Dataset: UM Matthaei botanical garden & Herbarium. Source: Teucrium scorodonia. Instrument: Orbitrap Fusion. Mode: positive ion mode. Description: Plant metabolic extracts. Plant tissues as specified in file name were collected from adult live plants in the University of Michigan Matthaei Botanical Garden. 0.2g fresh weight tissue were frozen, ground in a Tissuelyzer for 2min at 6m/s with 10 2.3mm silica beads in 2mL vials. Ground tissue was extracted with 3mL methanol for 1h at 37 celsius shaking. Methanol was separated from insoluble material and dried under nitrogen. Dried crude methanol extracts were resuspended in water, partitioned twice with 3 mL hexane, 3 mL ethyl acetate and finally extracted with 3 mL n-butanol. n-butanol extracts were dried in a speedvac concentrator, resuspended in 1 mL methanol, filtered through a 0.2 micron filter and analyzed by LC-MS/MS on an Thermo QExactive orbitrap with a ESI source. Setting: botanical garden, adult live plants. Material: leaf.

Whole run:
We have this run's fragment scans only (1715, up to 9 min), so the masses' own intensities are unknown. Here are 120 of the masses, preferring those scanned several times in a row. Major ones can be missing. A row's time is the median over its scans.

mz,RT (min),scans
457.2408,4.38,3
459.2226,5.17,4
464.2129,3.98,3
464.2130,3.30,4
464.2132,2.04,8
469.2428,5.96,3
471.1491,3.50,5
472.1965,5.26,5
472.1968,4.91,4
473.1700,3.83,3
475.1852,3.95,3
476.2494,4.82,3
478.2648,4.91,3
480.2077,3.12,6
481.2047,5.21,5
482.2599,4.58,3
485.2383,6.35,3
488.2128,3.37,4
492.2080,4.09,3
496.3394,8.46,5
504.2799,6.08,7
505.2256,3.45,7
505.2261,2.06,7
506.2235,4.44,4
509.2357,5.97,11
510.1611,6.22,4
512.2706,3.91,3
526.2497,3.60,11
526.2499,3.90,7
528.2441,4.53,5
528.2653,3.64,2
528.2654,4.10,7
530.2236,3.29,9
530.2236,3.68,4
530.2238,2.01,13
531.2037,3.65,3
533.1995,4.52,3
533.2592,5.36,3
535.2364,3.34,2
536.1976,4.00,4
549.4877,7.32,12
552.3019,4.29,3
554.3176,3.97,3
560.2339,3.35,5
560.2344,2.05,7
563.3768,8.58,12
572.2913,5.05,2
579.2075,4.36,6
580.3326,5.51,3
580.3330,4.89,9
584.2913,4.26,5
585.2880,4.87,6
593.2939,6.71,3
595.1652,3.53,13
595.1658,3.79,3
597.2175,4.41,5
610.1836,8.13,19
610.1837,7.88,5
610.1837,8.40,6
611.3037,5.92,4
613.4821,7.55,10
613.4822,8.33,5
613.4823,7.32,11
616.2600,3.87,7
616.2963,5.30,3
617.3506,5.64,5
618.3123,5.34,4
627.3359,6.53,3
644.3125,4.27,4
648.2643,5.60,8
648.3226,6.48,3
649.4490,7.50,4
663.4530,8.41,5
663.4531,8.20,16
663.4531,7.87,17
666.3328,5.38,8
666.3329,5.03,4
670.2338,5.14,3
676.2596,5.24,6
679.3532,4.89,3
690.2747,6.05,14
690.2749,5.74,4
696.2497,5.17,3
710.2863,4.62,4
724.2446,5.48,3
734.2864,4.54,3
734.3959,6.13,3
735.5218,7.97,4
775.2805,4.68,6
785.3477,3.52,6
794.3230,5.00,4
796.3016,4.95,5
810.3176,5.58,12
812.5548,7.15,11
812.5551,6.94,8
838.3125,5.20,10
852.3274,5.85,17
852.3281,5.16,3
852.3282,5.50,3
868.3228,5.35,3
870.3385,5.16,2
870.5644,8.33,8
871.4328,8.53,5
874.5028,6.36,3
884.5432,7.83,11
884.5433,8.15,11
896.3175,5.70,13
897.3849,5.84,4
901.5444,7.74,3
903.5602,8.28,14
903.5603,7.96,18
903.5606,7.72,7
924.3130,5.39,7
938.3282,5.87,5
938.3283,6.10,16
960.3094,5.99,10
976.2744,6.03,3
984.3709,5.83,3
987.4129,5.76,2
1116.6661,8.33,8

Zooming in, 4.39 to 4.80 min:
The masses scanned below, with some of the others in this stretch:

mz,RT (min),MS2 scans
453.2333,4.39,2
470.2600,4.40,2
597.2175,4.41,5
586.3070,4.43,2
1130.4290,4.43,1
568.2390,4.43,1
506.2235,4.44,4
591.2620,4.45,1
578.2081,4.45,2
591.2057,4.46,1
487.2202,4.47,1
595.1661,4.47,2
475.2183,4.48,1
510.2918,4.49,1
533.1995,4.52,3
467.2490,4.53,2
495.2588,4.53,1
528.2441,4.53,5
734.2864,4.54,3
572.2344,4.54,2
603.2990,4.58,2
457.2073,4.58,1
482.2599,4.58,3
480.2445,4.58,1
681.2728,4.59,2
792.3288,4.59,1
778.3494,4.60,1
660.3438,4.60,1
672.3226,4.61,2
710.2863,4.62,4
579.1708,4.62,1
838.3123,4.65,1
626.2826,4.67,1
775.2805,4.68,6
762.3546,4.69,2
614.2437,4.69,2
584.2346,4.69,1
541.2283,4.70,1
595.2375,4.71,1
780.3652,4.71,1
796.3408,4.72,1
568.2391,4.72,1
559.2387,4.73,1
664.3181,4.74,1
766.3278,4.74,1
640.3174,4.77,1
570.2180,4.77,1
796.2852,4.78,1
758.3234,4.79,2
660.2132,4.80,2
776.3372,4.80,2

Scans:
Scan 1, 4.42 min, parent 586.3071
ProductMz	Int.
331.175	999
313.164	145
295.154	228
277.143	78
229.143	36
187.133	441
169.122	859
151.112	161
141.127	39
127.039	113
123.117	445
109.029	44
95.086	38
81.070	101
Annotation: Tentative composition C25H48NO14+. This ion alone may not settle the call.
Peaks:
- 81.070: C6H9+
- 109.029: C6H5O2+
- 123.117: C9H15+
- 151.112: C10H15O+
- 169.122: C10H17O2+
- 187.133: C10H19O3+
- 277.143: C16H21O4+
- 295.154: C16H23O5+
- 313.164: C16H25O6+
- 331.175: C16H27O7+

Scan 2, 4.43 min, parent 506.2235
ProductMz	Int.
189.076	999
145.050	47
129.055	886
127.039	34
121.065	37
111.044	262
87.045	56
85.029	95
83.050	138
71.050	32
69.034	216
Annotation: Ion C22H36NO12+, likely [M+NH4]+ of C22H32O12; structure open.
Peaks:
- 69.034: C4H5O+
- 83.050: C5H7O+
- 85.029: C4H5O2+
- 87.045: C4H7O2+
- 111.044: C6H7O2+
- 129.055: C6H9O3+
- 145.050: C6H9O4+
- 189.076: C8H13O5+

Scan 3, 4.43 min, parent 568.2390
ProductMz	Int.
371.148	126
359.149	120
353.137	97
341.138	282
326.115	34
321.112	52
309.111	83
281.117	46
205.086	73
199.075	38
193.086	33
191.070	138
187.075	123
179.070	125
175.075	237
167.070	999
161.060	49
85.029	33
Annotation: [M+NH4]+ of C27H34O12; a weak lead is Scorzonoside, COc1cc(C2Oc3c(OC)cc(C=CCO)cc3C2CO)cc(OC)c1OC1OC(CO)C(O)C(O)C1O or something close to it. Class: 2-arylbenzofuran flavonoids.
Peaks:
- 161.060: C10H9O2+
- 167.070: C9H11O3+
- 175.075: C11H11O2+
- 179.070: C10H11O3+
- 187.075: C12H11O2+
- 191.070: C11H11O3+
- 205.086: C12H13O3+
- 281.117: C18H17O3+
- 309.111: C19H17O4+
- 341.138: C20H21O5+
- 359.149: C20H23O6+
- 371.148: C21H23O6+ (loss of C6H15NO6)
Ranked candidates for C27H34O12 [M+NH4]+:
- Scorzonoside, COc1cc(C2Oc3c(OC)cc(C=CCO)cc3C2CO)cc(OC)c1OC1OC(CO)C(O)C(O)C1O, p=0.13
- COc1cc(C2Oc3c(OC)cc(C=CCO)cc3C2COC2OC(CO)C(O)C(O)C2O)cc(OC)c1O, p=0.04
- other, p=0.83

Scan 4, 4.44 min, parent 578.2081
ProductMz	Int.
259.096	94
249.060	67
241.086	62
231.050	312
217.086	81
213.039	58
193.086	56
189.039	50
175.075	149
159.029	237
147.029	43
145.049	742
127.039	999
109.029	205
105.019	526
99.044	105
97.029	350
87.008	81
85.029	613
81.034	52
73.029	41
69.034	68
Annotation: Ion C24H36NO15+, likely [M+NH4]+ of C24H32O15; structure open.
Peaks:
- 69.034: C4H5O+
- 73.029: C3H5O2+
- 81.034: C5H5O+
- 85.029: C4H5O2+
- 87.008: C3H3O3+
- 97.029: C5H5O2+
- 99.044: C5H7O2+
- 105.019: C3H5O4+
- 109.029: C6H5O2+
- 145.049: C6H9O4+
- 147.029: C5H7O5+
- 159.029: C6H7O5+
- 175.075: C11H11O2+
- 189.039: C7H9O6+
- 193.086: C11H13O3+
- 213.039: C9H9O6+
- 217.086: C13H13O3+
- 231.050: C9H11O7+
- 241.086: C15H13O3+
- 249.060: C9H13O8+
- 259.096: C15H15O4+

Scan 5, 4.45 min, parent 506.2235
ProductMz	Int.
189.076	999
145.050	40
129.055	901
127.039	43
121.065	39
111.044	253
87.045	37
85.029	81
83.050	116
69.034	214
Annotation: Ion C22H36NO12+, likely [M+NH4]+ of C22H32O12; structure open.
Peaks:
- 69.034: C4H5O+
- 83.050: C5H7O+
- 85.029: C4H5O2+
- 111.044: C6H7O2+
- 129.055: C6H9O3+
- 145.050: C6H9O4+
- 189.076: C8H13O5+

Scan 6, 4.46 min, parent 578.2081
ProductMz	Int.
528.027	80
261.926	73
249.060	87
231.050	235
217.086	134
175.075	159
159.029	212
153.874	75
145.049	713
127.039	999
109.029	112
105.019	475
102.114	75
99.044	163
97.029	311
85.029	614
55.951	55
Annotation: Ion C24H36NO15+, likely [M+NH4]+ of C24H32O15; structure open.
Peaks:
- 85.029: C4H5O2+
- 97.029: C5H5O2+
- 99.044: C5H7O2+
- 105.019: C3H5O4+
- 109.029: C6H5O2+
- 145.049: C6H9O4+
- 159.029: C6H7O5+
- 175.075: C11H11O2+
- 217.086: C13H13O3+
- 231.050: C9H11O7+

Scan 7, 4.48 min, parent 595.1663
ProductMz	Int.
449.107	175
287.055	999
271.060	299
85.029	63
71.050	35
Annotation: Composition C27H31O15+; not identified further. Class: Flavonoids.
Peaks:
- 85.029: C4H5O2+
- 271.060: C15H11O5+
- 287.055: C15H11O6+
- 449.107: C21H21O11+ (loss of C6H10O4)

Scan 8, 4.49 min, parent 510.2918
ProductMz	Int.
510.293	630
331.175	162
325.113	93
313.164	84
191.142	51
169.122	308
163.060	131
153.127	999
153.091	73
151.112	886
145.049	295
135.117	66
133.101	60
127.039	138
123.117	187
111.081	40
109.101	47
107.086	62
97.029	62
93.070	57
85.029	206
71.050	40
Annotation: Tentative composition C23H44NO11+.
Peaks:
- 71.050: C4H7O+
- 85.029: C4H5O2+
- 93.070: C7H9+
- 97.029: C5H5O2+
- 107.086: C8H11+
- 109.101: C8H13+
- 111.081: C7H11O+
- 123.117: C9H15+
- 133.101: C10H13+
- 135.117: C10H15+
- 145.049: C6H9O4+
- 151.112: C10H15O+
- 153.091: C9H13O2+
- 153.127: C10H17O+
- 163.060: C6H11O5+
- 169.122: C10H17O2+
- 325.113: C12H21O10+ (loss of C11H23NO)
- 331.175: C16H27O7+ (loss of C7H17NO4)
- 510.293: C23H44NO11+ precursor

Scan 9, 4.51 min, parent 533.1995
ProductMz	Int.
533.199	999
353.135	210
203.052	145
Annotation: Tentative composition C25H34NaO11+.
Peaks:
- 203.052: C6H12NaO6+
- 353.135: C19H22NaO5+ (loss of C6H12O6)
- 533.199: C25H34NaO11+ precursor

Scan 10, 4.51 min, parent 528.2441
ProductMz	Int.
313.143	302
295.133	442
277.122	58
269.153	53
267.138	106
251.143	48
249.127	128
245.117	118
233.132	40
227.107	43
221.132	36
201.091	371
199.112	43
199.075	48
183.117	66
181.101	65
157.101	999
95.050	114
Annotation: Ion C25H38NO11+, likely [M+NH4]+ of C25H34O11; structure open.
Peaks:
- 95.050: C6H7O+
- 157.101: C12H13+
- 181.101: C14H13+
- 183.117: C14H15+
- 199.075: C13H11O2+
- 199.112: C14H15O+
- 201.091: C13H13O2+
- 227.107: C15H15O2+
- 245.117: C15H17O3+
- 249.127: C18H17O+
- 251.143: C18H19O+
- 267.138: C18H19O2+
- 269.153: C18H21O2+
- 277.122: C19H17O2+

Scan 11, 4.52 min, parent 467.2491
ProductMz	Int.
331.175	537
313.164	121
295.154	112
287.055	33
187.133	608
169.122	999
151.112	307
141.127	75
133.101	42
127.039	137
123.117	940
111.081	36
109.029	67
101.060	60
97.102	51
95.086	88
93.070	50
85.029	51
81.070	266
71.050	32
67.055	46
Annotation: Ion C21H39O11+, likely [M+H]+ of C21H38O11; structure open.
Peaks:
- 67.055: C5H7+
- 81.070: C6H9+
- 85.029: C4H5O2+
- 93.070: C7H9+
- 95.086: C7H11+
- 97.102: C7H13+
- 101.060: C5H9O2+
- 109.029: C6H5O2+
- 123.117: C9H15+
- 133.101: C10H13+
- 141.127: C9H17O+
- 151.112: C10H15O+
- 169.122: C10H17O2+
- 187.133: C10H19O3+
- 331.175: C16H27O7+ (loss of C5H12O4)

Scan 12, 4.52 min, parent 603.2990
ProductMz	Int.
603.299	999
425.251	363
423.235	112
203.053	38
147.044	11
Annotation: Ion C27H48NaO13+, likely [M+Na]+ of C27H48O13; structure open.
Peaks:
- 203.053: C6H12NaO6+
- 423.235: C21H36NaO7+ (loss of C6H12O6)
- 425.251: C21H38NaO7+ (loss of C6H10O6)
- 603.299: C27H48NaO13+ precursor
Ranked candidates for C27H48O13 [M+Na]+:
- C=CC(C)(CCC=C(C)CCC(OC1OC(CO)C(O)C(O)C1O)C(C)(C)O)OC1OC(CO)C(O)C(O)C1O (in silico), p=0.13
- C=CC(C)(CCC=C(C)CCC(O)C(C)(C)OC1OC(CO)C(O)C(O)C1O)OC1OC(CO)C(O)C(O)C1O (in silico), p=0.05
- other, p=0.82

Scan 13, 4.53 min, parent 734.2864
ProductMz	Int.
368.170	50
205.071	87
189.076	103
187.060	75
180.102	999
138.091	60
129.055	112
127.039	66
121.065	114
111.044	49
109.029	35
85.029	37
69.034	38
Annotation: Composition C32H48NO18+; not identified further. Class: Saccharolipids. This scan alone may not settle the call.
Peaks:
- 111.044: C6H7O2+
- 121.065: C8H9O+
- 129.055: C6H9O3+
- 180.102: C10H14NO2+
- 187.060: C8H11O5+
- 189.076: C8H13O5+
- 205.071: C8H13O6+
- 368.170: C18H26NO7+

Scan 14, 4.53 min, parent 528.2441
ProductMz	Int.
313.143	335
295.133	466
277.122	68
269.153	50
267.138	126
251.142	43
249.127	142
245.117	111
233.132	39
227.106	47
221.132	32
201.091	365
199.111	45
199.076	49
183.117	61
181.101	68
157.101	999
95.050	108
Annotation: Ion C25H38NO11+, likely [M+NH4]+ of C25H34O11; structure open.
Peaks:
- 95.050: C6H7O+
- 157.101: C12H13+
- 181.101: C14H13+
- 183.117: C14H15+
- 199.076: C13H11O2+
- 199.111: C14H15O+
- 201.091: C13H13O2+
- 245.117: C15H17O3+
- 249.127: C18H17O+
- 251.142: C18H19O+
- 267.138: C18H19O2+
- 269.153: C18H21O2+
- 277.122: C19H17O2+

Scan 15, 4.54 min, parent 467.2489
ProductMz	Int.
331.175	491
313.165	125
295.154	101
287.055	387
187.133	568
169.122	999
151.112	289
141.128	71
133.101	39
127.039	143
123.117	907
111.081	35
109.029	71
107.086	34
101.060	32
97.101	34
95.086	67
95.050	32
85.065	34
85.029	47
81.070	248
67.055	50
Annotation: Ion C21H39O11+, likely [M+H]+ of C21H38O11; structure open.
Peaks:
- 67.055: C5H7+
- 81.070: C6H9+
- 85.029: C4H5O2+
- 95.086: C7H11+
- 109.029: C6H5O2+
- 123.117: C9H15+
- 141.128: C9H17O+
- 151.112: C10H15O+
- 169.122: C10H17O2+
- 187.133: C10H19O3+
- 331.175: C16H27O7+ (loss of C5H12O4)

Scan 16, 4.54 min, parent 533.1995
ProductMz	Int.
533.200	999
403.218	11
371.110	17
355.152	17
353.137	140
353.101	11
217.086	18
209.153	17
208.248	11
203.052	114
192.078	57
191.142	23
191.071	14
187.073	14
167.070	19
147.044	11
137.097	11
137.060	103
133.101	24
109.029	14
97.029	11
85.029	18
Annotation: Appears at about the same time as scan 10, and the two masses fit one molecule, C25H34O11, as [M+NH4]+ there and [M+Na]+ here. That would make the ion C25H34NaO11+.
Peaks:
- 85.029: C4H5O2+
- 97.029: C5H5O2+
- 109.029: C6H5O2+
- 133.101: C10H13+
- 137.060: C8H9O2+
- 137.097: C9H13O+
- 147.044: C9H7O2+
- 167.070: C9H11O3+
- 187.073: C10H12NaO2+
- 191.071: C11H11O3+
- 192.078: C11H12O3+•
- 203.052: C6H12NaO6+
- 209.153: C13H21O2+
- 217.086: C13H13O3+
- 353.101: C18H18NaO6+ (loss of C7H16O5)
- 353.137: C19H22NaO5+ (loss of C6H12O6)
- 355.152: C19H24NaO5+ (loss of C6H10O6)
- 371.110: C18H20NaO7+ (loss of C7H14O4)
- 533.200: C25H34NaO11+ precursor

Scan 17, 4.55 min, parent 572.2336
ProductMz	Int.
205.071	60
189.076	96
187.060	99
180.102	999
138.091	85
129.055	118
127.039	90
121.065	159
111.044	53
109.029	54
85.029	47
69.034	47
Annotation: Composition C26H38NO13+; not identified further. Class: Organooxygen compounds.
Peaks:
- 69.034: C4H5O+
- 85.029: C4H5O2+
- 109.029: C6H5O2+
- 111.044: C6H7O2+
- 121.065: C8H9O+
- 129.055: C6H9O3+
- 138.091: C8H12NO+
- 180.102: C10H14NO2+
- 187.060: C8H11O5+
- 189.076: C8H13O5+
- 205.071: C8H13O6+

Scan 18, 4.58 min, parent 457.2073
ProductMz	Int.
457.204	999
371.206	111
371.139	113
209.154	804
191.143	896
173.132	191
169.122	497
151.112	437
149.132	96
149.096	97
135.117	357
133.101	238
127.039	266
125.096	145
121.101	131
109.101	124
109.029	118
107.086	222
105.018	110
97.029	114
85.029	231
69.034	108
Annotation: Precursor loses C12H20O10 to 133.101. Tentative formulas, best first: C22H33O10+ 0.90. Top candidate: [M+H]+ of C22H32O10. If C22H33O10+: assigned product ions: 371.206 C19H31O7+, 209.154 C13H21O2+, 191.143 C13H19O+, 173.132 C13H17+, 169.122 C10H17O2+, 151.112 C10H15O+, 149.132 C11H17+, 149.096 C10H13O+, 135.117 C10H15+, 133.101 C10H13+, 125.096 C8H13O+, 121.101 C9H13+, 109.101 C8H13+, 109.029 C6H5O2+, 107.086 C8H11+, 105.018 C3H5O4+, 97.029 C5H5O2+, 85.029 C4H5O2+, 69.034 C4H5O+. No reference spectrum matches.

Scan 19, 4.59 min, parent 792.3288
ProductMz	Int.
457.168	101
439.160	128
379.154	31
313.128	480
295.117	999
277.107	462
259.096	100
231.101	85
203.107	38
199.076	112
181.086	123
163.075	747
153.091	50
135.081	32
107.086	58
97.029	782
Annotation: Tentative composition C35H54NO19+.
Peaks:
- 97.029: C5H5O2+
- 107.086: C8H11+
- 153.091: C9H13O2+
- 163.075: C10H11O2+
- 181.086: C10H13O3+
- 199.076: C13H11O2+
- 259.096: C15H15O4+
- 277.107: C15H17O5+
- 295.117: C15H19O6+
- 313.128: C15H21O7+
- 439.160: C21H27O10+

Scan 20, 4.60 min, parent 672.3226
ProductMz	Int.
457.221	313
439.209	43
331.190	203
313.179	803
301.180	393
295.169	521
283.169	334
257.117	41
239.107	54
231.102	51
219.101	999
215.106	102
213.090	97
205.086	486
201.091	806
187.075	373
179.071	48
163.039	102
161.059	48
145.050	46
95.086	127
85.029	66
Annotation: Ion C32H50NO14+, likely [M+NH4]+ of C32H46O14; structure open. Class: Prenol lipids.
Peaks:
- 85.029: C4H5O2+
- 95.086: C7H11+
- 145.050: C6H9O4+
- 161.059: C10H9O2+
- 163.039: C9H7O3+
- 179.071: C10H11O3+
- 187.075: C12H11O2+
- 201.091: C13H13O2+
- 205.086: C12H13O3+
- 213.090: C14H13O2+
- 215.106: C14H15O2+
- 219.101: C13H15O3+
- 231.102: C14H15O3+
- 239.107: C16H15O2+
- 257.117: C16H17O3+
- 283.169: C19H23O2+
- 295.169: C20H23O2+
- 301.180: C19H25O3+
- 313.179: C20H25O3+
- 331.190: C20H27O4+

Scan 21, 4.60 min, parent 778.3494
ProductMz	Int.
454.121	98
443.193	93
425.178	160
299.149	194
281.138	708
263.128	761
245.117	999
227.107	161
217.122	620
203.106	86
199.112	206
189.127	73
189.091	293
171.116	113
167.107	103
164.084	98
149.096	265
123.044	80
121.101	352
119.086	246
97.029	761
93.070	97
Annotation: Ion C35H56NO18+, likely [M+NH4]+ of C35H52O18; structure open.
Peaks:
- 93.070: C7H9+
- 97.029: C5H5O2+
- 119.086: C9H11+
- 121.101: C9H13+
- 123.044: C7H7O2+
- 149.096: C10H13O+
- 167.107: C10H15O2+
- 171.116: C13H15+
- 189.091: C12H13O2+
- 189.127: C13H17O+
- 199.112: C14H15O+
- 203.106: C13H15O2+
- 217.122: C14H17O2+
- 227.107: C15H15O2+
- 245.117: C15H17O3+
- 263.128: C15H19O4+
- 281.138: C15H21O5+
- 299.149: C15H23O6+
- 425.178: C31H23NO+•
- 443.193: C21H31O10+
- 454.121: C16H24NO14+

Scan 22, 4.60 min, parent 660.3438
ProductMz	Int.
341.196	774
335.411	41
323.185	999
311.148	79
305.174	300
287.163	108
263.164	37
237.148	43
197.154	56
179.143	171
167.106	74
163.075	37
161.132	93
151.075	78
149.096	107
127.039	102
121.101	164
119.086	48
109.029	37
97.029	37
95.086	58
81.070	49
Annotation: Tentative formulas, best first: C28H54NO16+ 0.60. Top candidate: [M+NH4]+ of C28H50O16. If C28H54NO16+: fragment formulas: 341.196 C18H29O6+, 323.185 C18H27O5+, 311.148 C16H23O6+, 305.174 C18H25O4+, 237.148 C14H21O3+, 197.154 C12H21O2+, 179.143 C12H19O+, 167.106 C10H15O2+, 161.132 C12H17+, 151.075 C9H11O2+, 149.096 C10H13O+, 121.101 C9H13+, 119.086 C9H11+, 95.086 C7H11+, 81.070 C6H9+. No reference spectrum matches.

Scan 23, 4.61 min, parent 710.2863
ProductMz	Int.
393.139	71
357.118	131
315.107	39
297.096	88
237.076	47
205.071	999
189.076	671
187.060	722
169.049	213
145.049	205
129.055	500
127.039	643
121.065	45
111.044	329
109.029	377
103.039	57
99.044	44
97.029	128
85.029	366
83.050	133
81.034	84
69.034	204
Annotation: Ion C30H48NO18+, likely [M+NH4]+ of C30H44O18; structure open.
Peaks:
- 69.034: C4H5O+
- 81.034: C5H5O+
- 83.050: C5H7O+
- 85.029: C4H5O2+
- 97.029: C5H5O2+
- 99.044: C5H7O2+
- 103.039: C4H7O3+
- 109.029: C6H5O2+
- 111.044: C6H7O2+
- 121.065: C8H9O+
- 129.055: C6H9O3+
- 145.049: C6H9O4+
- 169.049: C8H9O4+
- 187.060: C8H11O5+
- 189.076: C8H13O5+
- 205.071: C8H13O6+
- 237.076: C12H13O5+
- 297.096: C14H17O7+
- 357.118: C16H21O9+
- 393.139: C16H25O11+

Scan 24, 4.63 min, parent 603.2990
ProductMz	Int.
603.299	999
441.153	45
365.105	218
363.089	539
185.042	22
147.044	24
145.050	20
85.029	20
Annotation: Ion C27H48NaO13+, likely [M+Na]+ of C27H48O13; structure open. This scan alone may not settle the call.
Peaks:
- 147.044: C9H7O2+
- 185.042: C6H10NaO5+
- 363.089: C12H20NaO11+
- 365.105: C12H22NaO11+
- 603.299: C27H48NaO13+ precursor
Ranked candidates for C27H48O13 [M+Na]+:
- C=CC(C)(CCC=C(C)CCC(OC1OC(CO)C(O)C(O)C1O)C(C)(C)O)OC1OC(CO)C(O)C(O)C1O (in silico), p=0.11
- C=CC(C)(CCC=C(C)CCC(O)C(C)(C)OC1OC(CO)C(O)C(O)C1O)OC1OC(CO)C(O)C(O)C1O (in silico), p=0.04
- other, p=0.85

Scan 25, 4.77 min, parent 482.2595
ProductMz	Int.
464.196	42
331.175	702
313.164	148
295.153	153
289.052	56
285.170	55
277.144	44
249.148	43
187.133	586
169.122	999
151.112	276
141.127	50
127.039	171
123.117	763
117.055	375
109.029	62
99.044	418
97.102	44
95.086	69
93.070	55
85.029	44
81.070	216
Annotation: Tentative composition C21H40NO11+. This ion alone may not settle the call.
Peaks:
- 81.070: C6H9+
- 85.029: C4H5O2+
- 93.070: C7H9+
- 95.086: C7H11+
- 97.102: C7H13+
- 99.044: C5H7O2+
- 109.029: C6H5O2+
- 117.055: C5H9O3+
- 123.117: C9H15+
- 141.127: C9H17O+
- 151.112: C10H15O+
- 169.122: C10H17O2+
- 187.133: C10H19O3+
- 249.148: C15H21O3+
- 285.170: C15H25O5+ (loss of C6H15NO6)
- 331.175: C16H27O7+ (loss of C5H13NO4)

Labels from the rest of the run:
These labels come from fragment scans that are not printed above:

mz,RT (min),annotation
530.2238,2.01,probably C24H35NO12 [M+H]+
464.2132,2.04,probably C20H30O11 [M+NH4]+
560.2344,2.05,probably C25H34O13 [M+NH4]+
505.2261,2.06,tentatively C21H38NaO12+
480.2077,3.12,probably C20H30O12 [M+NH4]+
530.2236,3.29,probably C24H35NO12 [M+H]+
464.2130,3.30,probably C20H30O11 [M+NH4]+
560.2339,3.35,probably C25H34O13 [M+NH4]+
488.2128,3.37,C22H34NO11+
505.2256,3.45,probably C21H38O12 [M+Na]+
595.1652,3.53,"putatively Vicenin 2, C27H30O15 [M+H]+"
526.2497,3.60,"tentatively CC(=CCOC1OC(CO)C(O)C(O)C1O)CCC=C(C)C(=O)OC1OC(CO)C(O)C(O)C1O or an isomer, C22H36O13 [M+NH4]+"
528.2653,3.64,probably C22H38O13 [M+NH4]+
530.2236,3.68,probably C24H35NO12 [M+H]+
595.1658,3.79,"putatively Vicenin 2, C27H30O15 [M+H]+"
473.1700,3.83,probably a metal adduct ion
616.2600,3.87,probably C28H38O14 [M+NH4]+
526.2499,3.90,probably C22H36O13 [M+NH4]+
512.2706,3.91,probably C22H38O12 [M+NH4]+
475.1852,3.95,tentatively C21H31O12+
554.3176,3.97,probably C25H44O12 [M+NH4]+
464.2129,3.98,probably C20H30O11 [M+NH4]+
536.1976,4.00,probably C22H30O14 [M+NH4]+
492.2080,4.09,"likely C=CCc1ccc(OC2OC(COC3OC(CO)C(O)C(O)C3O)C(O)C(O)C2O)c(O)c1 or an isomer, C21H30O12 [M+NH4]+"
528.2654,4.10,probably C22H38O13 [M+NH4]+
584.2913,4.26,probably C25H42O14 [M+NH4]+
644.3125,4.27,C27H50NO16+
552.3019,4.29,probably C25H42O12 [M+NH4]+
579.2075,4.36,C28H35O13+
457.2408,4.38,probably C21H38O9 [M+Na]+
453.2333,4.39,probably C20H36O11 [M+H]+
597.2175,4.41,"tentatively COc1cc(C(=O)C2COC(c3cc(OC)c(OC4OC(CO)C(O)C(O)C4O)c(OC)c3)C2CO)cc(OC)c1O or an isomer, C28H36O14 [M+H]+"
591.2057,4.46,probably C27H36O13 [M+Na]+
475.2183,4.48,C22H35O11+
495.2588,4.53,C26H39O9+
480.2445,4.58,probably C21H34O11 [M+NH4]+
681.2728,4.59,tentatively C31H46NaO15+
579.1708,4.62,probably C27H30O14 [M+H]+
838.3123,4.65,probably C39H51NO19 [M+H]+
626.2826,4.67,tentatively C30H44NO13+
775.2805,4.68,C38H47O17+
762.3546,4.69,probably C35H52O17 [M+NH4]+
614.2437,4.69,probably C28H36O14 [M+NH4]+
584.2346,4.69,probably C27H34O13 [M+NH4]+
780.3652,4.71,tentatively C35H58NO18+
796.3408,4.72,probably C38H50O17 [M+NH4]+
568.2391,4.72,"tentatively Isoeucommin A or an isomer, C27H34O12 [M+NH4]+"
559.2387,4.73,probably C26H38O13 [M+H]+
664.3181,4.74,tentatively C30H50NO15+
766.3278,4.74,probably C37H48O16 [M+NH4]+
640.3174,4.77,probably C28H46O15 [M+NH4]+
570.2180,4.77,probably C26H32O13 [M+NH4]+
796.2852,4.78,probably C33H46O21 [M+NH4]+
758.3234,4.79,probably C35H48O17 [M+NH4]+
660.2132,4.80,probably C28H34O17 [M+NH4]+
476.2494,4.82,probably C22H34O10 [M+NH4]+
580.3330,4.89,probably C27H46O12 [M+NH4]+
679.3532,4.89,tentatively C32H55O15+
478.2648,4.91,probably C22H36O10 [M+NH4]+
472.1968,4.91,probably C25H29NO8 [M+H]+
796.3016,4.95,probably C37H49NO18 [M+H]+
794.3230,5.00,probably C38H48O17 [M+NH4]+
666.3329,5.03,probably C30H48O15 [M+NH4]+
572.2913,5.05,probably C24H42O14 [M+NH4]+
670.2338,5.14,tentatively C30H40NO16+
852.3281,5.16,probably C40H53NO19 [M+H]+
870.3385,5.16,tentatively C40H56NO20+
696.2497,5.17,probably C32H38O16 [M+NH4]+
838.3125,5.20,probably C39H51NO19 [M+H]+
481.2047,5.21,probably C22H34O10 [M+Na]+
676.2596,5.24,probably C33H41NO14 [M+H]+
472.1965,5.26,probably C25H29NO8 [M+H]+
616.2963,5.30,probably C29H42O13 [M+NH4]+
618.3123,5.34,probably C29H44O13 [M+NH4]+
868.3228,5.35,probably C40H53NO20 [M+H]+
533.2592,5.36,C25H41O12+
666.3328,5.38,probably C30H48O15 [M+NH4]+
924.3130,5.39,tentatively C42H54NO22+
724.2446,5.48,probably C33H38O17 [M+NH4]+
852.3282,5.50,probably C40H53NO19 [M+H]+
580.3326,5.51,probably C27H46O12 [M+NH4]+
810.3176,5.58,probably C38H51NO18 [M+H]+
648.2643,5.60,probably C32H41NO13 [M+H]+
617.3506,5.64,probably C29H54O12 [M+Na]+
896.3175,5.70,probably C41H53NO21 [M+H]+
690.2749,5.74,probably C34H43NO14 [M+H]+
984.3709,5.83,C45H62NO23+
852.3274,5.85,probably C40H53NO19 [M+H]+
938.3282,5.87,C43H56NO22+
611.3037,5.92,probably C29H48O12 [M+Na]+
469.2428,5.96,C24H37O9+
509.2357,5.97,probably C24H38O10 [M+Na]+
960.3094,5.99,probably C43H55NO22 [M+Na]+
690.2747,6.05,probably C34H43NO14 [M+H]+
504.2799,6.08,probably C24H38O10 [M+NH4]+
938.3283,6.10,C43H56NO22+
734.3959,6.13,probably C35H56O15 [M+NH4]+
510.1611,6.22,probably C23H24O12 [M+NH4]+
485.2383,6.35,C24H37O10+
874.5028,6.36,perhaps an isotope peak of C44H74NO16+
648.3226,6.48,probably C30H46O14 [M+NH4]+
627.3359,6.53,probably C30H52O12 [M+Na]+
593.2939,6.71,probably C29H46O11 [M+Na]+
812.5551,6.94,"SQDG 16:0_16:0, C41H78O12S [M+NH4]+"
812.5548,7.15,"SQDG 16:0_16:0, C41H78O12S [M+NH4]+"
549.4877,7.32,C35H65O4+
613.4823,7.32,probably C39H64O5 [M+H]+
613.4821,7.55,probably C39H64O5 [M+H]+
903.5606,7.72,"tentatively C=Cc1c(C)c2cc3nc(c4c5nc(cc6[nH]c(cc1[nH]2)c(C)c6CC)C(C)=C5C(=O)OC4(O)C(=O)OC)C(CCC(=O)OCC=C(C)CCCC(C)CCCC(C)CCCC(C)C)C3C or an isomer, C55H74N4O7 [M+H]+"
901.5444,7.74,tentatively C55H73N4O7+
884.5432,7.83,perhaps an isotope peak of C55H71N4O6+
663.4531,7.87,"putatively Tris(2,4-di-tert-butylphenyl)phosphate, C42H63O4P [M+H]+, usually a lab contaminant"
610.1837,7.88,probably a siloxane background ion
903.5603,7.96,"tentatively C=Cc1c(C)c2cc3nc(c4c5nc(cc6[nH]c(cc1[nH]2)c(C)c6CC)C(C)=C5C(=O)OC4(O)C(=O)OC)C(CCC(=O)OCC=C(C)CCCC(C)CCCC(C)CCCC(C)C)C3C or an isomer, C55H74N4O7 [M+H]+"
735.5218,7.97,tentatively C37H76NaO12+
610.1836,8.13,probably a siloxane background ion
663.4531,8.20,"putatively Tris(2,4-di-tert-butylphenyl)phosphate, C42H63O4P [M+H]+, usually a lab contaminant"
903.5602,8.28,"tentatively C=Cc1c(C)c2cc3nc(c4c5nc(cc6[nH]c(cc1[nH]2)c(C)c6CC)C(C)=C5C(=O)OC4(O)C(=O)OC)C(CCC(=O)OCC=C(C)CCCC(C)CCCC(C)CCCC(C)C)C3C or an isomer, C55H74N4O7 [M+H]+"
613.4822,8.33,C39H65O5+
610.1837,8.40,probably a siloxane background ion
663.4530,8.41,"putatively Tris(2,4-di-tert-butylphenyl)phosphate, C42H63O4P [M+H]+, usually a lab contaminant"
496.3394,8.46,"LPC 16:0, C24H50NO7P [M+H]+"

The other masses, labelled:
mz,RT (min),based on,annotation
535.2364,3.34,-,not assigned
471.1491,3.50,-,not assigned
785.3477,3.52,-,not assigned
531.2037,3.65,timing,probably [M+Na]+ of the molecule that gives 526.2497 (C22H36O13)
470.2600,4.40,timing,probably [M+NH4]+ of the molecule that gives 453.2333 (C20H36O11)
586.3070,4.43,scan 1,tentatively C25H48NO14+
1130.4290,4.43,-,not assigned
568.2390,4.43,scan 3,"tentatively Scorzonoside or an isomer, C27H34O12 [M+NH4]+"
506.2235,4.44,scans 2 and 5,probably C22H32O12 [M+NH4]+
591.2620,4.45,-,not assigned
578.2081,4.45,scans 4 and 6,probably C24H32O15 [M+NH4]+
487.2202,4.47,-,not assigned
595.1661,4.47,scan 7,C27H31O15+
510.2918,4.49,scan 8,tentatively C23H44NO11+
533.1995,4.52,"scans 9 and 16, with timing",probably [M+Na]+ of the molecule that gives 528.2441 (C25H34O11)
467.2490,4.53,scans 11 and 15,probably C21H38O11 [M+H]+
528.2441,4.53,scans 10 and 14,probably C25H34O11 [M+NH4]+
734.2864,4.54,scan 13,probably C32H48NO18+
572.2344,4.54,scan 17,C26H38NO13+
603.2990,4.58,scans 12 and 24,probably C27H48O13 [M+Na]+
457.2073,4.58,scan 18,not assigned
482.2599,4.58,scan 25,tentatively C21H40NO11+
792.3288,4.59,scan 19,tentatively C35H54NO19+
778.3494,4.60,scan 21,probably C35H52O18 [M+NH4]+
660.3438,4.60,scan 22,not assigned
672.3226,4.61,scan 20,probably C32H46O14 [M+NH4]+
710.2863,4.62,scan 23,probably C30H44O18 [M+NH4]+
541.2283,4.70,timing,probably [M+H-H2O]+ of the molecule that gives 559.2387 (C26H38O13)
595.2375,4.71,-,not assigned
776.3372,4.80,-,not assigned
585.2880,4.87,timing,probably [M+Na]+ of the molecule that gives 580.3330 (C27H46O12)
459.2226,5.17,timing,probably [M+H]+ of the molecule that gives 481.2047 (C22H34O10)
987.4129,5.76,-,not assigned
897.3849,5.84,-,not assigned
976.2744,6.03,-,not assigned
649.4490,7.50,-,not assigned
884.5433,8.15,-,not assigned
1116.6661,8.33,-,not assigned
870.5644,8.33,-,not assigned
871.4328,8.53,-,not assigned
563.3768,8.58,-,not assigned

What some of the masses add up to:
- At 3.60 min, 2 masses probably come from one molecule, tentatively CC(=CCOC1OC(CO)C(O)C(O)C1O)CCC=C(C)C(=O)OC1OC(CO)C(O)C(O)C1O or an isomer (C22H36O13): 526.2497 [M+NH4]+ and 531.2037 [M+Na]+.
- At 4.39 min, 2 masses probably come from one molecule, C20H36O11: 453.2333 [M+H]+ and 470.2600 [M+NH4]+.
- At 4.53 min, 2 masses probably come from one molecule, C25H34O11: 528.2441 [M+NH4]+ and 533.1995 [M+Na]+.
- At 4.73 min, 2 masses probably come from one molecule, C26H38O13: 559.2387 [M+H]+ and 541.2283 [M+H-H2O]+.
- At 4.89 min, 2 masses probably come from one molecule, C27H46O12: 580.3330 [M+NH4]+ and 585.2880 [M+Na]+.
- At 5.21 min, 2 masses probably come from one molecule, C22H34O10: 481.2047 [M+Na]+ and 459.2226 [M+H]+.